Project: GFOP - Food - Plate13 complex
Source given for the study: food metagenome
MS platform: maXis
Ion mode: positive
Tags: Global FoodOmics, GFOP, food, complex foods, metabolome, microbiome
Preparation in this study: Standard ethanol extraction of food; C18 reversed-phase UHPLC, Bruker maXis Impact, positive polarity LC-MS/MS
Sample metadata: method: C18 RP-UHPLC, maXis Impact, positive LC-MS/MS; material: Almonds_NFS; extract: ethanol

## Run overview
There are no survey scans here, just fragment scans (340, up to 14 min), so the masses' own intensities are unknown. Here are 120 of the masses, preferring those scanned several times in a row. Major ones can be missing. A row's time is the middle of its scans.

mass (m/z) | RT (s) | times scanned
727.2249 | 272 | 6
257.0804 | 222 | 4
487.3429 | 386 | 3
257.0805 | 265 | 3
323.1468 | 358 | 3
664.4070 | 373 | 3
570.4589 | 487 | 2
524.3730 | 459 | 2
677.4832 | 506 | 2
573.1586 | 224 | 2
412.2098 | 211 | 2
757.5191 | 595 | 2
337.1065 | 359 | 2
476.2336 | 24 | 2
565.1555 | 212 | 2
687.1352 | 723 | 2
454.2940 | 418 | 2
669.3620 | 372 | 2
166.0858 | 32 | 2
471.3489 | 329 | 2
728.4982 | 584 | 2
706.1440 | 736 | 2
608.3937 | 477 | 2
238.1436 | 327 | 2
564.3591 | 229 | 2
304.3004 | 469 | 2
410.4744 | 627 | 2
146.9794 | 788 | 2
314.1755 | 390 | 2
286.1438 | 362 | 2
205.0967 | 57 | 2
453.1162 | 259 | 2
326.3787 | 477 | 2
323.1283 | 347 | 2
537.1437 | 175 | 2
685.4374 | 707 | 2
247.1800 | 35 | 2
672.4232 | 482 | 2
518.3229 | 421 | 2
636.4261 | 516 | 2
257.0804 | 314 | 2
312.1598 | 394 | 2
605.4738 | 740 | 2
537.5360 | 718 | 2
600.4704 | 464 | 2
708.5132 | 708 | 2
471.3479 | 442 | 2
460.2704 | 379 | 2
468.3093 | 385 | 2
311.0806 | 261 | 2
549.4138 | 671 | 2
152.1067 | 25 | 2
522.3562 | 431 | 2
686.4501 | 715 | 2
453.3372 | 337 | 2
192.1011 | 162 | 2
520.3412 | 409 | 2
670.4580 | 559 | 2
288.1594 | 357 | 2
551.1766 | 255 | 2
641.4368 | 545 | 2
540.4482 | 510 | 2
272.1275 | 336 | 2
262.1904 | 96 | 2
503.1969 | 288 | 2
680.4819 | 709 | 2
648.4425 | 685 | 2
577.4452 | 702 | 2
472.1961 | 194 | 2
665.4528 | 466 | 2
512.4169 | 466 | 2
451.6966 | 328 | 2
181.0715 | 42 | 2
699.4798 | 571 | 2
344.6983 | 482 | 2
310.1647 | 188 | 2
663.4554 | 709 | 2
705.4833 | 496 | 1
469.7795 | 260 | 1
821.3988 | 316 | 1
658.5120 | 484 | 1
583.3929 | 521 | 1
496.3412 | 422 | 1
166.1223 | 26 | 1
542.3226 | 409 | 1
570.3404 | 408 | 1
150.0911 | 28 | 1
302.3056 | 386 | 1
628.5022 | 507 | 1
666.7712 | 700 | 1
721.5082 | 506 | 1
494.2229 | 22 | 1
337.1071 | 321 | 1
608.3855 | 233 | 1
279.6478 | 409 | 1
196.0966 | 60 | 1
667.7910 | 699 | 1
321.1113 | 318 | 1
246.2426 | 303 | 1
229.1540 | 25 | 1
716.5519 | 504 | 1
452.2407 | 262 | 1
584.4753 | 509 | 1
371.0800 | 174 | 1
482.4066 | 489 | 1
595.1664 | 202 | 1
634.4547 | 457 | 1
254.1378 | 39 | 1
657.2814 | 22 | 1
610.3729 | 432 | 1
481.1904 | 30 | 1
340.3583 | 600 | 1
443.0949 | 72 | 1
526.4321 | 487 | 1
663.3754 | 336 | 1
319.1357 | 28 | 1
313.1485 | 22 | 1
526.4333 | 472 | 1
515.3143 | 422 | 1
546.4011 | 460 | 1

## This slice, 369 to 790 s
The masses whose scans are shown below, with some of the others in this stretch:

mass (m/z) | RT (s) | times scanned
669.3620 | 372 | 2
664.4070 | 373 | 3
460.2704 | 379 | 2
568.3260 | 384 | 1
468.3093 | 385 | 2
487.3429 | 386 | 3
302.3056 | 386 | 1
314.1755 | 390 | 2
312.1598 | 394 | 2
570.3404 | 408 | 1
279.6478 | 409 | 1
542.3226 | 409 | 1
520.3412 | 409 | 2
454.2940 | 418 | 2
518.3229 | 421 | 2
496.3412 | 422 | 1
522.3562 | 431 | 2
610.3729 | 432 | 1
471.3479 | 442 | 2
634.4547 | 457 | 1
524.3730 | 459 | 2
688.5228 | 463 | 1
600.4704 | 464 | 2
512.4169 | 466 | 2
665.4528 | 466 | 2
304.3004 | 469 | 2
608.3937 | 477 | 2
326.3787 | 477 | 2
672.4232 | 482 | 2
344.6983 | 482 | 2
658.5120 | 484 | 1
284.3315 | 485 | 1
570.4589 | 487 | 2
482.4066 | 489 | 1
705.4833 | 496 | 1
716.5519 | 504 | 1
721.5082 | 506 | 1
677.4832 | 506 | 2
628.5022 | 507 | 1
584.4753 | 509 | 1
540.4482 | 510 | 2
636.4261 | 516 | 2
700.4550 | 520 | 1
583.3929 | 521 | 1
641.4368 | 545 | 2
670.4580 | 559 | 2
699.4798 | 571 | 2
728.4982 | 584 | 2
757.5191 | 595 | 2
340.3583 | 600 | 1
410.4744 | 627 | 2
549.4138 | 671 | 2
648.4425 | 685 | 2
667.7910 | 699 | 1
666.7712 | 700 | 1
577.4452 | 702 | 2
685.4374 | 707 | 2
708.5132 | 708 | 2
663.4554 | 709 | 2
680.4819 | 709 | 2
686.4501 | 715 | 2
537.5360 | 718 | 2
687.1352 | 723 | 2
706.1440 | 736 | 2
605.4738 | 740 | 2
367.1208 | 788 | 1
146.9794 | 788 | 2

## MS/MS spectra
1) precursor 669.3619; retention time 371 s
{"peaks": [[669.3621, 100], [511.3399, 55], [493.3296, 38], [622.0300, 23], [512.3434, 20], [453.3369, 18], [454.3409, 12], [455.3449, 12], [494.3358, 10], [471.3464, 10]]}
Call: Tentatively CC1(C(=O)O)CCC2(C)CCC3(C)C(=CC(=O)C4C5(C)CCC(OC6OC(C(=O)O)C(O)C(O)C6O)C(C)(C)C5CCC43C)C2C1 or a related isomer (C36H54O10, [M+Na]+). This ion alone may not settle the call. (p = 0.57).
Peak formulas, by exact mass: 669.3621 C36H54NaO10+ (precursor) | 493.3296 C30H46NaO4+

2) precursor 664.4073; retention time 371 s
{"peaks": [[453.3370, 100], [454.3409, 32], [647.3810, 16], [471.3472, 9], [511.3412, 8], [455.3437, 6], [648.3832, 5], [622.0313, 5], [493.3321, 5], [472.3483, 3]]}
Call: Appears at about the same time as scan 1, and the two masses fit one molecule, C36H54O10, as [M+Na]+ there and [M+NH4]+ here. Tentatively CC1(C(=O)O)CCC2(C)CCC3(C)C(=CC(=O)C4C5(C)CCC(OC6OC(C(=O)O)C(O)C(O)C6O)C(C)(C)C5CCC43C)C2C1 or a related isomer (C36H54O10, [M+NH4]+). (p = 0.62).
Peak formulas, by exact mass: 647.3810 C36H55O10+ (NH3 lost) | 511.3412 C32H47O5+ | 471.3472 C30H47O4+ | 453.3370 C30H45O3+

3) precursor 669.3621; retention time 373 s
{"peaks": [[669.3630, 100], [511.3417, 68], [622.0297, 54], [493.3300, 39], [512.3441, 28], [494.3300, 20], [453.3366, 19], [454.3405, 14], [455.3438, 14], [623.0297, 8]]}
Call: Tentatively CC1(C(=O)O)CCC2(C)CCC3(C)C(=CC(=O)C4C5(C)CCC(OC6OC(C(=O)O)C(O)C(O)C6O)C(C)(C)C5CCC43C)C2C1 or a related isomer (C36H54O10, [M+Na]+). This ion alone may not settle the call. (p = 0.57)

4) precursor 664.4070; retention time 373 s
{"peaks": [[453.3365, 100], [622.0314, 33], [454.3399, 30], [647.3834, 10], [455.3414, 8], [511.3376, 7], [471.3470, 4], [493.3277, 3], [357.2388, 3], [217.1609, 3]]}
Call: Appears at about the same time as scan 1, and the two masses fit one molecule, C36H54O10, as [M+Na]+ there and [M+NH4]+ here. Tentatively CC1(C(=O)O)CCC2(C)CCC3(C)C(=CC(=O)C4C5(C)CCC(OC6OC(C(=O)O)C(O)C(O)C6O)C(C)(C)C5CCC43C)C2C1 or a related isomer (C36H54O10, [M+NH4]+). (p = 0.61).
Peak formulas, by exact mass: 647.3834 C36H55O10+ (NH3 lost) | 511.3376 C32H47O5+ | 471.3470 C30H47O4+ | 453.3365 C30H45O3+

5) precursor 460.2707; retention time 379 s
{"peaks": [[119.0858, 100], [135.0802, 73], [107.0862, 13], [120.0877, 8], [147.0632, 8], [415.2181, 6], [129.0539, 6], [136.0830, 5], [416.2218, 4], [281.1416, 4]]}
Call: By mass alone: 119.0858 C9H11+, 107.0862 C8H11+. No formula scored well. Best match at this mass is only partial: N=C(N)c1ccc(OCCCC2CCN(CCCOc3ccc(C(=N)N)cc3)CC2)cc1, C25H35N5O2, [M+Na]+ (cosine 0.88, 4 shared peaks).

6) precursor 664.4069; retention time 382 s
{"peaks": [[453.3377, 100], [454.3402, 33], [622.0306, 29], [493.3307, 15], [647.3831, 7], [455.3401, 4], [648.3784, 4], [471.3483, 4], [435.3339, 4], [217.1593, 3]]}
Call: Comes out with scan 1, and the two masses fit one molecule, C36H54O10, as [M+Na]+ there and [M+NH4]+ here. Tentatively CC1(C(=O)O)CCC2(C)CCC3(C)C(=CC(=O)C4C5(C)CCC(OC6OC(C(=O)O)C(O)C(O)C6O)C(C)(C)C5CCC43C)C2C1 or a related isomer (C36H54O10, [M+NH4]+). (p = 0.61).
Peak formulas, by exact mass: 647.3831 C36H55O10+ (NH3 lost) | 453.3377 C30H45O3+

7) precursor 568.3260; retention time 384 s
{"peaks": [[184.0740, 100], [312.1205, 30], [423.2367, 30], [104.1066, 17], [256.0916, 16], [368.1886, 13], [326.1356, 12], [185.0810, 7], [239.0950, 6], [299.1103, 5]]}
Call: Tentatively the lipid PC 18:1;O2 (C26H50NO10P, [M+H]+). (p = 0.58).
Peak formulas, by exact mass: 423.2367 C23H35O7+ | 326.1356 C12H25NO7P+ | 299.1103 C14H19O7+ | 185.0810 C9H13O4+ | 104.1066 C5H14NO+

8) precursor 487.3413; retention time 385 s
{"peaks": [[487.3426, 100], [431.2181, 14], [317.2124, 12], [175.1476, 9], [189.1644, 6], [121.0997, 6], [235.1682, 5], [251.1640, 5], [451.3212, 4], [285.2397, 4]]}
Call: Ion C30H47O5+, likely [M+H]+ of C30H46O5; structure open. (p = 0.97).
Structure candidates for C30H46O5 [M+H]+, most likely first: CC1(C(=O)O)CCC2(C)CCC3(C)C(=CC(=O)C4C5(C)CC(O)C(O)C(C)(C)C5CCC43C)C2C1, p=0.25 | CC1(C(=O)O)CCC2(C)CCC3(C)C(=CC(=O)C4C5(C)CCC(O)(O)C(C)(C)C5CCC43C)C2C1, p=0.16 | 24-Hydroxyglycyrrhetic acid, CC1(C(=O)O)CCC2(C)CCC3(C)C(=CC(=O)C4C5(C)CCC(O)C(C)(CO)C5CCC43C)C2C1, p=0.12 | CC1(C(=O)O)CCC2(C)CCC3(C)C(=CC(=O)C4C5(C)CCC(O)C(C)(C)C5C(O)CC43C)C2C1, p=0.07 | CC1(C(=O)O)CCC2(C)CCC3(C)C(=CC(=O)C4C5(C)C(O)CC(O)C(C)(C)C5CCC43C)C2C1, p=0.07 | other, p=0.33
Peak formulas, by exact mass: 487.3426 C30H47O5+ (precursor) | 451.3212 C30H43O3+ (2 H2O lost) | 317.2124 C20H29O3+ | 285.2397 C17H33O3+ | 251.1640 C15H23O3+ | 235.1682 C15H23O2+ | 189.1644 C14H21+ | 175.1476 C13H19+ | 121.0997 C9H13+

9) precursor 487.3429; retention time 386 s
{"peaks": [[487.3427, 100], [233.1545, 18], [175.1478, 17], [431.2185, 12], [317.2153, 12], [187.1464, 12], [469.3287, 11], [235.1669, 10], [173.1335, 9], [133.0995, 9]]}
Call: Ion C30H47O5+, likely [M+H]+ of C30H46O5; structure open. A better scan would help confirm this. (p = 0.90).
Structure candidates for C30H46O5 [M+H]+, most likely first: CC1(C(=O)O)CCC2(C)CCC3(C)C(=CC(=O)C4C5(C)CC(O)C(O)C(C)(C)C5CCC43C)C2C1, p=0.23 | CC1(C(=O)O)CCC2(C)CCC3(C)C(=CC(=O)C4C5(C)CCC(O)(O)C(C)(C)C5CCC43C)C2C1, p=0.14 | 24-Hydroxyglycyrrhetic acid, CC1(C(=O)O)CCC2(C)CCC3(C)C(=CC(=O)C4C5(C)CCC(O)C(C)(CO)C5CCC43C)C2C1, p=0.11 | CC1(C(=O)O)CCC2(C)CCC3(C)C(=CC(=O)C4C5(C)CCC(O)C(C)(C)C5C(O)CC43C)C2C1, p=0.06 | CC1(C(=O)O)CCC2(C)CCC3(C)C(=CC(=O)C4C5(C)C(O)CC(O)C(C)(C)C5CCC43C)C2C1, p=0.06 | other, p=0.40
Peak formulas, by exact mass: 487.3427 C30H47O5+ (precursor) | 469.3287 C30H45O4+ (H2O lost) | 233.1545 C15H21O2+ | 187.1464 C14H19+ | 175.1478 C13H19+ | 173.1335 C13H17+

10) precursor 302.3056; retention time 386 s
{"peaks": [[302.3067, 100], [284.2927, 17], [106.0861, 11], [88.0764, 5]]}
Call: Ion formula C18H40NO2+; adduct and structure open. (p = 1.00).
Peak formulas, by exact mass: 302.3067 C18H40NO2+ (precursor) | 284.2927 C18H38NO+ (H2O lost)

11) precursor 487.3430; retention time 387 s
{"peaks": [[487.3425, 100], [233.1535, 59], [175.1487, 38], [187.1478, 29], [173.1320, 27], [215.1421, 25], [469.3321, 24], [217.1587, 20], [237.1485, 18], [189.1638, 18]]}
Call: Ion formula C30H47O5+; adduct and structure open. (p = 1.00). Class: Prenol lipids.
Peak formulas, by exact mass: 487.3425 C30H47O5+ (precursor) | 469.3321 C30H45O4+ (H2O lost) | 237.1485 C14H21O3+ | 233.1535 C15H21O2+ | 217.1587 C15H21O+ | 215.1421 C15H19O+ | 189.1638 C14H21+ | 187.1478 C14H19+ | 175.1487 C13H19+ | 173.1320 C13H17+

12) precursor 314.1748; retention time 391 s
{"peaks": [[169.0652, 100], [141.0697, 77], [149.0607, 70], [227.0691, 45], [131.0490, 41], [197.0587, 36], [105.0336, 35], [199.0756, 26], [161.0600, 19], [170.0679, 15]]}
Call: Ion formula C19H24NO3+; adduct and structure open. (p = 1.00).
Peak formulas, by exact mass: 227.0691 C14H11O3+ (C5H13N lost) | 199.0756 C13H11O2+ | 197.0587 C13H9O2+ | 169.0652 C12H9O+ | 161.0600 C10H9O2+ | 149.0607 C9H9O2+ | 141.0697 C11H9+ | 131.0490 C9H7O+ | 105.0336 C7H5O+

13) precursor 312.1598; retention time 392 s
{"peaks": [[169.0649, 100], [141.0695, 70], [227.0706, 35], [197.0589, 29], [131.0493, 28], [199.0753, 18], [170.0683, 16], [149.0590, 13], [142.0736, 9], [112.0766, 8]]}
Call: Ion formula C19H22NO3+; adduct and structure open. (p = 1.00). Class: Benzodioxoles.
Peak formulas, by exact mass: 227.0706 C14H11O3+ (C5H11N lost) | 199.0753 C13H11O2+ | 197.0589 C13H9O2+ | 169.0649 C12H9O+ | 149.0590 C9H9O2+ | 141.0695 C11H9+ | 131.0493 C9H7O+ | 112.0766 C6H10NO+

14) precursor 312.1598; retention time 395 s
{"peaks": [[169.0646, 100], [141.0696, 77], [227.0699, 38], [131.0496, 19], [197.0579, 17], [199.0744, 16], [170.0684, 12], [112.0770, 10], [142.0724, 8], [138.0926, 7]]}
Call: Likely Piperettine, O=C(C=CC=CC=Cc1ccc2c(c1)OCO2)N1CCCCC1 (C19H21NO3, [M+H]+). (p = 0.71). Class: Benzodioxoles.
Structure candidates for C19H21NO3 [M+H]+, most likely first: Piperettine, O=C(C=CC=CC=Cc1ccc2c(c1)OCO2)N1CCCCC1, p=0.71 | other, p=0.29
Peak formulas, by exact mass: 227.0699 C14H11O3+ (*C(=O)C=CC=CC=Cc1ccc2c(c1)OCO2) | 199.0744 C13H11O2+ (*C=CC=CC=Cc1ccc2c(c1)OCO2) | 197.0579 C13H9O2+ | 169.0646 C12H9O+ | 141.0696 C11H9+ | 138.0926 C8H12NO+ (*C=CC(=O)N1CCCCC1) | 131.0496 C9H7O+ | 112.0770 C6H10NO+ (*C(=O)N1CCCCC1)

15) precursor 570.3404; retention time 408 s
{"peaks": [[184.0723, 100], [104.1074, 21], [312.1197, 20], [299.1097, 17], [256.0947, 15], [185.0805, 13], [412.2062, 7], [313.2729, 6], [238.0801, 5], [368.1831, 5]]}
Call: By mass alone: 104.1074 C5H14NO+. Often a marker: 104.1074 (choline); isomers are possible. Candidate ion formulas, none certain: C31H49NNaO7+ 0.21. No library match.

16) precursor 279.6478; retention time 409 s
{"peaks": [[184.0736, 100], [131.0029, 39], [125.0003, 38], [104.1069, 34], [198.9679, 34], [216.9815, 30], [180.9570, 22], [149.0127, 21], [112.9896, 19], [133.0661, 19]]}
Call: No formula scored well. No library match.

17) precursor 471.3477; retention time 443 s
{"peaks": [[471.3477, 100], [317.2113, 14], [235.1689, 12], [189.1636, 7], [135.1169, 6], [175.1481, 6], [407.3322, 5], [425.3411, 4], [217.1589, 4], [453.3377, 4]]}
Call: Tentatively enoxolone, CC1(C(=O)O)CCC2(C)CCC3(C)C(=CC(=O)C4C5(C)CCC(O)C(C)(C)C5CCC43C)C2C1 (C30H46O4, [M+H]+). (p = 0.57).
Structure candidates for C30H46O4 [M+H]+, most likely first: enoxolone, CC1(C(=O)O)CCC2(C)CCC3(C)C(=CC(=O)C4C5(C)CCC(O)C(C)(C)C5CCC43C)C2C1, p=0.57 | other, p=0.43
Peak formulas, by exact mass: 471.3477 C30H47O4+ (precursor) | 453.3377 C30H45O3+ (H2O lost) | 425.3411 C29H45O2+ (CH2O2 lost) | 407.3322 C29H43O+ (CH2O2 + H2O lost) | 317.2113 C20H29O3+ | 235.1689 C15H23O2+ | 217.1589 C15H21O+ | 189.1636 C14H21+ | 175.1481 C13H19+ | 135.1169 C10H15+

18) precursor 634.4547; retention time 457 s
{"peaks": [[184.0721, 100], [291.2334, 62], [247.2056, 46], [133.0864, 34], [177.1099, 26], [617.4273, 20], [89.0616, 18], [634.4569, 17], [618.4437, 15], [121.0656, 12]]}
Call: Losses from the precursor: NH3 to 617.4273. By mass alone: 121.0656 C8H9O+. No formula scored well. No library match.

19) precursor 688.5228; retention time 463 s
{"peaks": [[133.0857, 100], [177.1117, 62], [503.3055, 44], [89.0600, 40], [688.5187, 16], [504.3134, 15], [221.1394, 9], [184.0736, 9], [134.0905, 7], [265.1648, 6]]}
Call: Ion C34H74NO12+, likely [M+NH4]+ of C34H70O12; structure open. (p = 0.76). Class: Organooxygen compounds.
Peak formulas, by exact mass: 688.5187 C34H74NO12+ (precursor) | 503.3055 C22H47O12+ | 265.1648 C12H25O6+ | 221.1394 C10H21O5+ | 177.1117 C8H17O4+ | 133.0857 C6H13O3+ | 89.0600 C4H9O2+

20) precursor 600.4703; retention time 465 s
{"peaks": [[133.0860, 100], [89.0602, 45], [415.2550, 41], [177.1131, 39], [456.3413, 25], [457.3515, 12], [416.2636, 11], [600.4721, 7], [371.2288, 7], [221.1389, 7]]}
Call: Likely Polidocanol, CCCCCCCCCCCCOCCOCCOCCOCCOCCOCCOCCOCCOCCO or a close isomer (C30H62O10, [M+NH4]+). (p = 0.71). Class: Organooxygen compounds.
Peak formulas, by exact mass: 600.4721 C30H66NO10+ (precursor) | 415.2550 C18H39O10+ | 371.2288 C16H35O9+ | 221.1389 C10H21O5+ | 177.1131 C8H17O4+ | 133.0860 C6H13O3+ | 89.0602 C4H9O2+

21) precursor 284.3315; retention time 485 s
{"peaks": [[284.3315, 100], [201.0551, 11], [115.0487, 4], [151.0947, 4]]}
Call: Ion formula probably C19H42N+.

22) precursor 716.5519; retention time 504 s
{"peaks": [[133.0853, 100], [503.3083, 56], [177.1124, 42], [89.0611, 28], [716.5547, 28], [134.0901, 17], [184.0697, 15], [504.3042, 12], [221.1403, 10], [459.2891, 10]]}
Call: Ion formula probably C36H78NO12+. (p = 0.55).
Structure candidates for C36H74O12 [M+NH4]+, most likely first: CCCCCCCCCCCCCCOCCOCCOCCOCCOCCOCCOCCOCCOCCOCCOCCO, p=0.24 | other, p=0.76
Peak formulas, by exact mass: 716.5547 C36H78NO12+ (precursor) | 504.3042 C21H46NO12+ | 503.3083 C22H47O12+ | 177.1124 C8H17O4+ | 133.0853 C6H13O3+ | 89.0611 C4H9O2+

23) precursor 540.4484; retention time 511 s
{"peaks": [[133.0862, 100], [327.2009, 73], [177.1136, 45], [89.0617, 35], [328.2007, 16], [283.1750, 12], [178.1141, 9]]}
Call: Tentatively CCCCCCCCCCCCCCOCCOCCOCCOCCOCCOCCOCCO or a related isomer (C28H58O8, [M+NH4]+). (p = 0.58). Class: Organooxygen compounds.
Peak formulas, by exact mass: 327.2009 C14H31O8+ | 283.1750 C12H27O7+

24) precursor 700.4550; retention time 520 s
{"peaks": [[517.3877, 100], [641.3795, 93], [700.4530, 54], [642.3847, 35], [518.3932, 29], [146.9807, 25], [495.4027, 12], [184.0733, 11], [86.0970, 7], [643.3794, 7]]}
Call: Ion C35H68NNaO9P+, likely [M+Na]+ of C35H68NO9P; structure open. (p = 0.97). Class: Glycerophospholipids.
Peak formulas, by exact mass: 700.4530 C35H68NNaO9P+ (precursor) | 641.3795 C32H59NaO9P+ (C3H9N lost) | 146.9807 C2H5NaO4P+ | 86.0970 C5H12N+

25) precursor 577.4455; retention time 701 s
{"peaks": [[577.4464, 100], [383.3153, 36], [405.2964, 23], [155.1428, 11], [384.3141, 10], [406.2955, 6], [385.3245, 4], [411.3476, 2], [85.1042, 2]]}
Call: Ion formula probably C33H62NaO6+.
Peak formulas, by exact mass: 577.4464 C33H62NaO6+ (precursor) | 405.2964 C23H42NaO4+ | 155.1428 C10H19O+

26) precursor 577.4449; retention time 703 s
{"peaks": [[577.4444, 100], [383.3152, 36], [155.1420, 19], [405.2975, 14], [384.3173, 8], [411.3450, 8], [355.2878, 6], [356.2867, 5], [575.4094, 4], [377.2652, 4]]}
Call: Ion formula probably C33H62NaO6+.
Peak formulas, by exact mass: 577.4444 C33H62NaO6+ (precursor) | 405.2975 C23H42NaO4+ | 377.2652 C21H38NaO4+ | 155.1420 C10H19O+

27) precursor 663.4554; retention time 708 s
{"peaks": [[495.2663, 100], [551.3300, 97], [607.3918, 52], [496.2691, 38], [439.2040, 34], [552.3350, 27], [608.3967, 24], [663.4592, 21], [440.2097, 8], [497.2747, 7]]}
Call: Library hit: Tris(2,4-di-tert-butylphenyl)phosphate; C42H63O4P; [M+H]+; CC(C)(C)c1ccc(OP(=O)(Oc2ccc(C(C)(C)C)cc2C(C)(C)C)Oc2ccc(C(C)(C)C)cc2C(C)(C)C)c(C(C)(C)C)c1.
Peak formulas, by exact mass: 663.4592 C42H64O4P+ (precursor) | 607.3918 C38H56O4P+ (C4H8 lost) | 551.3300 C34H48O4P+ | 495.2663 C30H40O4P+ | 439.2040 C26H32O4P+

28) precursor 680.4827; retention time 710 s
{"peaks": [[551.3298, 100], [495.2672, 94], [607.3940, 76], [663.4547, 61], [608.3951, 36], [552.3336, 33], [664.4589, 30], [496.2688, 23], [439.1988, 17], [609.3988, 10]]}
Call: Elutes with scan 27, and together they fit one molecule, C42H63O4P, as [M+H]+ there and [M+NH4]+ here. Likely Tris(2,4-di-tert-butylphenyl)phosphate, CC(C)(C)c1ccc(OP(=O)(Oc2ccc(C(C)(C)C)cc2C(C)(C)C)Oc2ccc(C(C)(C)C)cc2C(C)(C)C)c(C(C)(C)C)c1 (C42H63O4P, [M+NH4]+). (p = 0.80).
Structure candidates for C42H63O4P [M+NH4]+, most likely first: Tris(2,4-di-tert-butylphenyl)phosphate, CC(C)(C)c1ccc(OP(=O)(Oc2ccc(C(C)(C)C)cc2C(C)(C)C)Oc2ccc(C(C)(C)C)cc2C(C)(C)C)c(C(C)(C)C)c1, p=0.80 | other, p=0.20
Peak formulas, by exact mass: 663.4547 C42H64O4P+ (NH3 lost) | 607.3940 C38H56O4P+ (C4H11N lost) | 551.3298 C34H48O4P+ | 495.2672 C30H40O4P+

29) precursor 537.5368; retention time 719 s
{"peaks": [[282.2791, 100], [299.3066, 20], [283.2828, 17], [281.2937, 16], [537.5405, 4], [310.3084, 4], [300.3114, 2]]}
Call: Tentatively N-[2-(hexadecanoylamino)ethyl]hexadecanamide, CCCCCCCCCCCCCCCC(=O)NCCNC(=O)CCCCCCCCCCCCCCC or a related isomer (C34H68N2O2, [M+H]+). (p = 0.68).
Peak formulas, by exact mass: 537.5405 C34H69N2O2+ (precursor) | 299.3066 C18H39N2O+ | 282.2791 C18H36NO+ | 281.2937 C18H37N2+

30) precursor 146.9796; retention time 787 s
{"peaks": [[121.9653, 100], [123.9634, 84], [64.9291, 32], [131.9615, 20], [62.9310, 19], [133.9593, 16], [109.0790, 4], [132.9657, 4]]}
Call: Reads as inorganic or metal-containing ion. (p = 0.80)

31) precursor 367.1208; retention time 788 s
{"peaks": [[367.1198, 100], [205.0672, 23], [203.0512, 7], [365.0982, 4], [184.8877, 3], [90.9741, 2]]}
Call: Likely maltitol, OCC(O)C(O)C(OC1OC(CO)C(O)C(O)C1O)C(O)CO or a close isomer (C12H24O11, [M+Na]+). (p = 0.81). Class: Fatty Acyls.
Structure candidates for C12H24O11 [M+Na]+, most likely first: maltitol, OCC(O)C(O)C(OC1OC(CO)C(O)C(O)C1O)C(O)CO, p=0.44 | other, p=0.56
Peak formulas, by exact mass: 367.1198 C12H24NaO11+ (precursor) | 205.0672 C6H14NaO6+ | 203.0512 C6H12NaO6+

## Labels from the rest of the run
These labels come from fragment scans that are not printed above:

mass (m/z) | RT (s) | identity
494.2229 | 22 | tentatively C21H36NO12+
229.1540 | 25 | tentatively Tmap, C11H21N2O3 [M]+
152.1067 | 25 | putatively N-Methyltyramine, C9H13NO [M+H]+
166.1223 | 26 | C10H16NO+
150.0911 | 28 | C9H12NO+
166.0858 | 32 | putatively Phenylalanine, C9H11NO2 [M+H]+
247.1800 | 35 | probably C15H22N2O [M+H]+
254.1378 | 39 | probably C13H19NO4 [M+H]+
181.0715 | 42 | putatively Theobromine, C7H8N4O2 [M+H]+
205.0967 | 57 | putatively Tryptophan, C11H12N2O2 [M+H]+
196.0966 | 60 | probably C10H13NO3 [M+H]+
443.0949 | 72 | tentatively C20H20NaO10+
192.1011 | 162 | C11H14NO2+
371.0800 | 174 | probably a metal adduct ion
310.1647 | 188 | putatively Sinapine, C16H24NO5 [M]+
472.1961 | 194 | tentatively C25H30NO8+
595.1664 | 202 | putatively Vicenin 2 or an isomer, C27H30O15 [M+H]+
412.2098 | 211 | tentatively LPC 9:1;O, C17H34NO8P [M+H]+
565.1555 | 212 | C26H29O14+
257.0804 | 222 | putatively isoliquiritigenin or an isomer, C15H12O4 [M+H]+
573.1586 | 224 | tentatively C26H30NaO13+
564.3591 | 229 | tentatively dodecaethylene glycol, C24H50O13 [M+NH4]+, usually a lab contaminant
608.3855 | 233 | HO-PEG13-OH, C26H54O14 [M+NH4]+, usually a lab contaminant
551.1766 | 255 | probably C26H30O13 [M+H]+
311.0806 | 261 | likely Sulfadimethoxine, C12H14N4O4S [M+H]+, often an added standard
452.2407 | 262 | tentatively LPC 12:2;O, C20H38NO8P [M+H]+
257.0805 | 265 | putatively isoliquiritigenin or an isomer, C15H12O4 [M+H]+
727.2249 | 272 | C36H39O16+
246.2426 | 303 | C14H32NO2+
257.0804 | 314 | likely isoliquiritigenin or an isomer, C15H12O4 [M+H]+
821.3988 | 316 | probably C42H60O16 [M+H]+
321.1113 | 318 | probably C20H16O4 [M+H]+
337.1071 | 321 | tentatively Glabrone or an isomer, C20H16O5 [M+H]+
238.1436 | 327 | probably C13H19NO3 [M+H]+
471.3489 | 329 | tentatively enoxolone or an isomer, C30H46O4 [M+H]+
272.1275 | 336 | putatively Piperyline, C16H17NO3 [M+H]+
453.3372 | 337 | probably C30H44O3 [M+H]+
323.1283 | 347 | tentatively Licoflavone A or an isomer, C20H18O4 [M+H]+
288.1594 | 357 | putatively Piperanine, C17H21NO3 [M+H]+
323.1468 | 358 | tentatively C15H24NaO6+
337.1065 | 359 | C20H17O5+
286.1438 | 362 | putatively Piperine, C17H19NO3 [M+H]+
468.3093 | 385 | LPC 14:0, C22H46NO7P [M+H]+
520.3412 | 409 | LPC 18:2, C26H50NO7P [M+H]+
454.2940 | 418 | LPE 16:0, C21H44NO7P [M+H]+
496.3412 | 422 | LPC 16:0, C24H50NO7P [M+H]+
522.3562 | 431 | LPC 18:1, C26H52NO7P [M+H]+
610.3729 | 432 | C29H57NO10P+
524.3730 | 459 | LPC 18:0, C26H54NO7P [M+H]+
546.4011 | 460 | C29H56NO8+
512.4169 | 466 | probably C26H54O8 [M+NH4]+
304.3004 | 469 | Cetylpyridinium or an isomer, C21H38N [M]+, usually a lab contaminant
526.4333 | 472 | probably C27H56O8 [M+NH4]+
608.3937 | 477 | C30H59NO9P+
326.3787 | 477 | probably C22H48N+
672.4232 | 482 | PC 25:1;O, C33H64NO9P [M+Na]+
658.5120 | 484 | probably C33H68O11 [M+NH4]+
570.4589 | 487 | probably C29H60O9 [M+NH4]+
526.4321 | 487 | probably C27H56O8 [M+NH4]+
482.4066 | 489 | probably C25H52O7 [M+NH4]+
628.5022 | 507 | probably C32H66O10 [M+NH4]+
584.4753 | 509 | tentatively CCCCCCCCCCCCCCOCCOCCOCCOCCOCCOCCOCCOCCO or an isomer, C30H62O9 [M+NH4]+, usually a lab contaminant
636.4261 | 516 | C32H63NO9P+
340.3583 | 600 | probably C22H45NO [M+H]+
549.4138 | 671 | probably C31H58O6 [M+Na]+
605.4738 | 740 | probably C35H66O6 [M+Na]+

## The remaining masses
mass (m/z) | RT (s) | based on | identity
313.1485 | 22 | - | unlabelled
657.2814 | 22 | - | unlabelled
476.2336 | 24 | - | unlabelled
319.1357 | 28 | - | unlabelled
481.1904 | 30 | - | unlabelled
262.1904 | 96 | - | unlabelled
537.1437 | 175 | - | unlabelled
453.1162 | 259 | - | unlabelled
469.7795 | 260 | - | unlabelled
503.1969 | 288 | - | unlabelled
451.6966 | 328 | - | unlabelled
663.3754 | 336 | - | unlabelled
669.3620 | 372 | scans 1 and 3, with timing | probably [M+Na]+ of the molecule that gives 664.4070 (C36H54O10)
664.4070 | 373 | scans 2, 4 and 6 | tentatively CC1(C(=O)O)CCC2(C)CCC3(C)C(=CC(=O)C4C5(C)CCC(OC6OC(C(=O)O)C(O)C(O)C6O)C(C)(C)C5CCC43C)C2C1 or an isomer, C36H54O10 [M+NH4]+
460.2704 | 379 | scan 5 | unlabelled
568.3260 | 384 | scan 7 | tentatively PC 18:1;O2, C26H50NO10P [M+H]+
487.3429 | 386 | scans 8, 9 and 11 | probably C30H46O5 [M+H]+
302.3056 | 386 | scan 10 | C18H40NO2+
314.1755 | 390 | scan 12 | C19H24NO3+
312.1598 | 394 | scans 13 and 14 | likely Piperettine, C19H21NO3 [M+H]+
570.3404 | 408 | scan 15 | unlabelled
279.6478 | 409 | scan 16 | unlabelled
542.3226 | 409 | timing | probably [M+Na]+ of the molecule that gives 520.3412 (LPC 18:2)
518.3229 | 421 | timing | probably [M+Na]+ of the molecule that gives 496.3412 (LPC 16:0)
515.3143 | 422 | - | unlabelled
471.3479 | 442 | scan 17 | tentatively enoxolone, C30H46O4 [M+H]+
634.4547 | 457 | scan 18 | unlabelled
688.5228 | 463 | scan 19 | probably C34H70O12 [M+NH4]+
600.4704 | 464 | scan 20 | likely Polidocanol or an isomer, C30H62O10 [M+NH4]+, usually a lab contaminant
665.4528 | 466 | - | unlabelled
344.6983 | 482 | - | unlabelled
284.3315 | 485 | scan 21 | tentatively C19H42N+
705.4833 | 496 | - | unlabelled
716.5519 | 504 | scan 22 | tentatively C36H78NO12+
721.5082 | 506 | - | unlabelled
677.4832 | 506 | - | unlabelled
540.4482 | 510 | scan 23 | tentatively CCCCCCCCCCCCCCOCCOCCOCCOCCOCCOCCOCCO or an isomer, C28H58O8 [M+NH4]+, usually a lab contaminant
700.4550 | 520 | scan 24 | probably C35H68NO9P [M+Na]+
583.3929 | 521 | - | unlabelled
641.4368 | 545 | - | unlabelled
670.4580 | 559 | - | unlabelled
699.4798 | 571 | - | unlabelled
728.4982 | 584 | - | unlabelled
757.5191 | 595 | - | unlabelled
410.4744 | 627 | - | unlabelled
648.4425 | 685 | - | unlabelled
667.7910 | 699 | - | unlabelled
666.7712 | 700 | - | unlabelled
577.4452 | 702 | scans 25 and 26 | tentatively C33H62NaO6+
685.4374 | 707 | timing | probably [M+Na]+ of the molecule that gives 663.4554 (putatively Tris(2,4-di-tert-butylphenyl)phosphate), usually a lab contaminant
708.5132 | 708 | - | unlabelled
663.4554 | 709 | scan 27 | putatively Tris(2,4-di-tert-butylphenyl)phosphate, C42H63O4P [M+H]+, usually a lab contaminant
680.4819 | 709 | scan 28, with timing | probably [M+NH4]+ of the molecule that gives 663.4554 (putatively Tris(2,4-di-tert-butylphenyl)phosphate), usually a lab contaminant
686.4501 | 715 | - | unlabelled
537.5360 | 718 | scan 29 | tentatively N-[2-(hexadecanoylamino)ethyl]hexadecanamide or an isomer, C34H68N2O2 [M+H]+, usually a lab contaminant
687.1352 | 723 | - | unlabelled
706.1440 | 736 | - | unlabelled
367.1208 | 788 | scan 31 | likely maltitol or an isomer, C12H24O11 [M+Na]+
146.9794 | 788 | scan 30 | probably an inorganic or metal-containing ion

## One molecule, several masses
- At 373 s, 2 masses probably come from one molecule, tentatively CC1(C(=O)O)CCC2(C)CCC3(C)C(=CC(=O)C4C5(C)CCC(OC6OC(C(=O)O)C(O)C(O)C6O)C(C)(C)C5CCC43C)C2C1 or an isomer (C36H54O10): 664.4070 [M+NH4]+ and 669.3620 [M+Na]+.
- At 409 s, 2 masses probably come from one molecule, LPC 18:2 (C26H50NO7P): 520.3412 [M+H]+ and 542.3226 [M+Na]+.
- At 422 s, 2 masses probably come from one molecule, LPC 16:0 (C24H50NO7P): 496.3412 [M+H]+ and 518.3229 [M+Na]+.
- At 709 s, 3 masses probably come from one molecule, putatively Tris(2,4-di-tert-butylphenyl)phosphate (C42H63O4P), usually a lab contaminant: 663.4554 [M+H]+, 685.4374 [M+Na]+ and 680.4819 [M+NH4]+.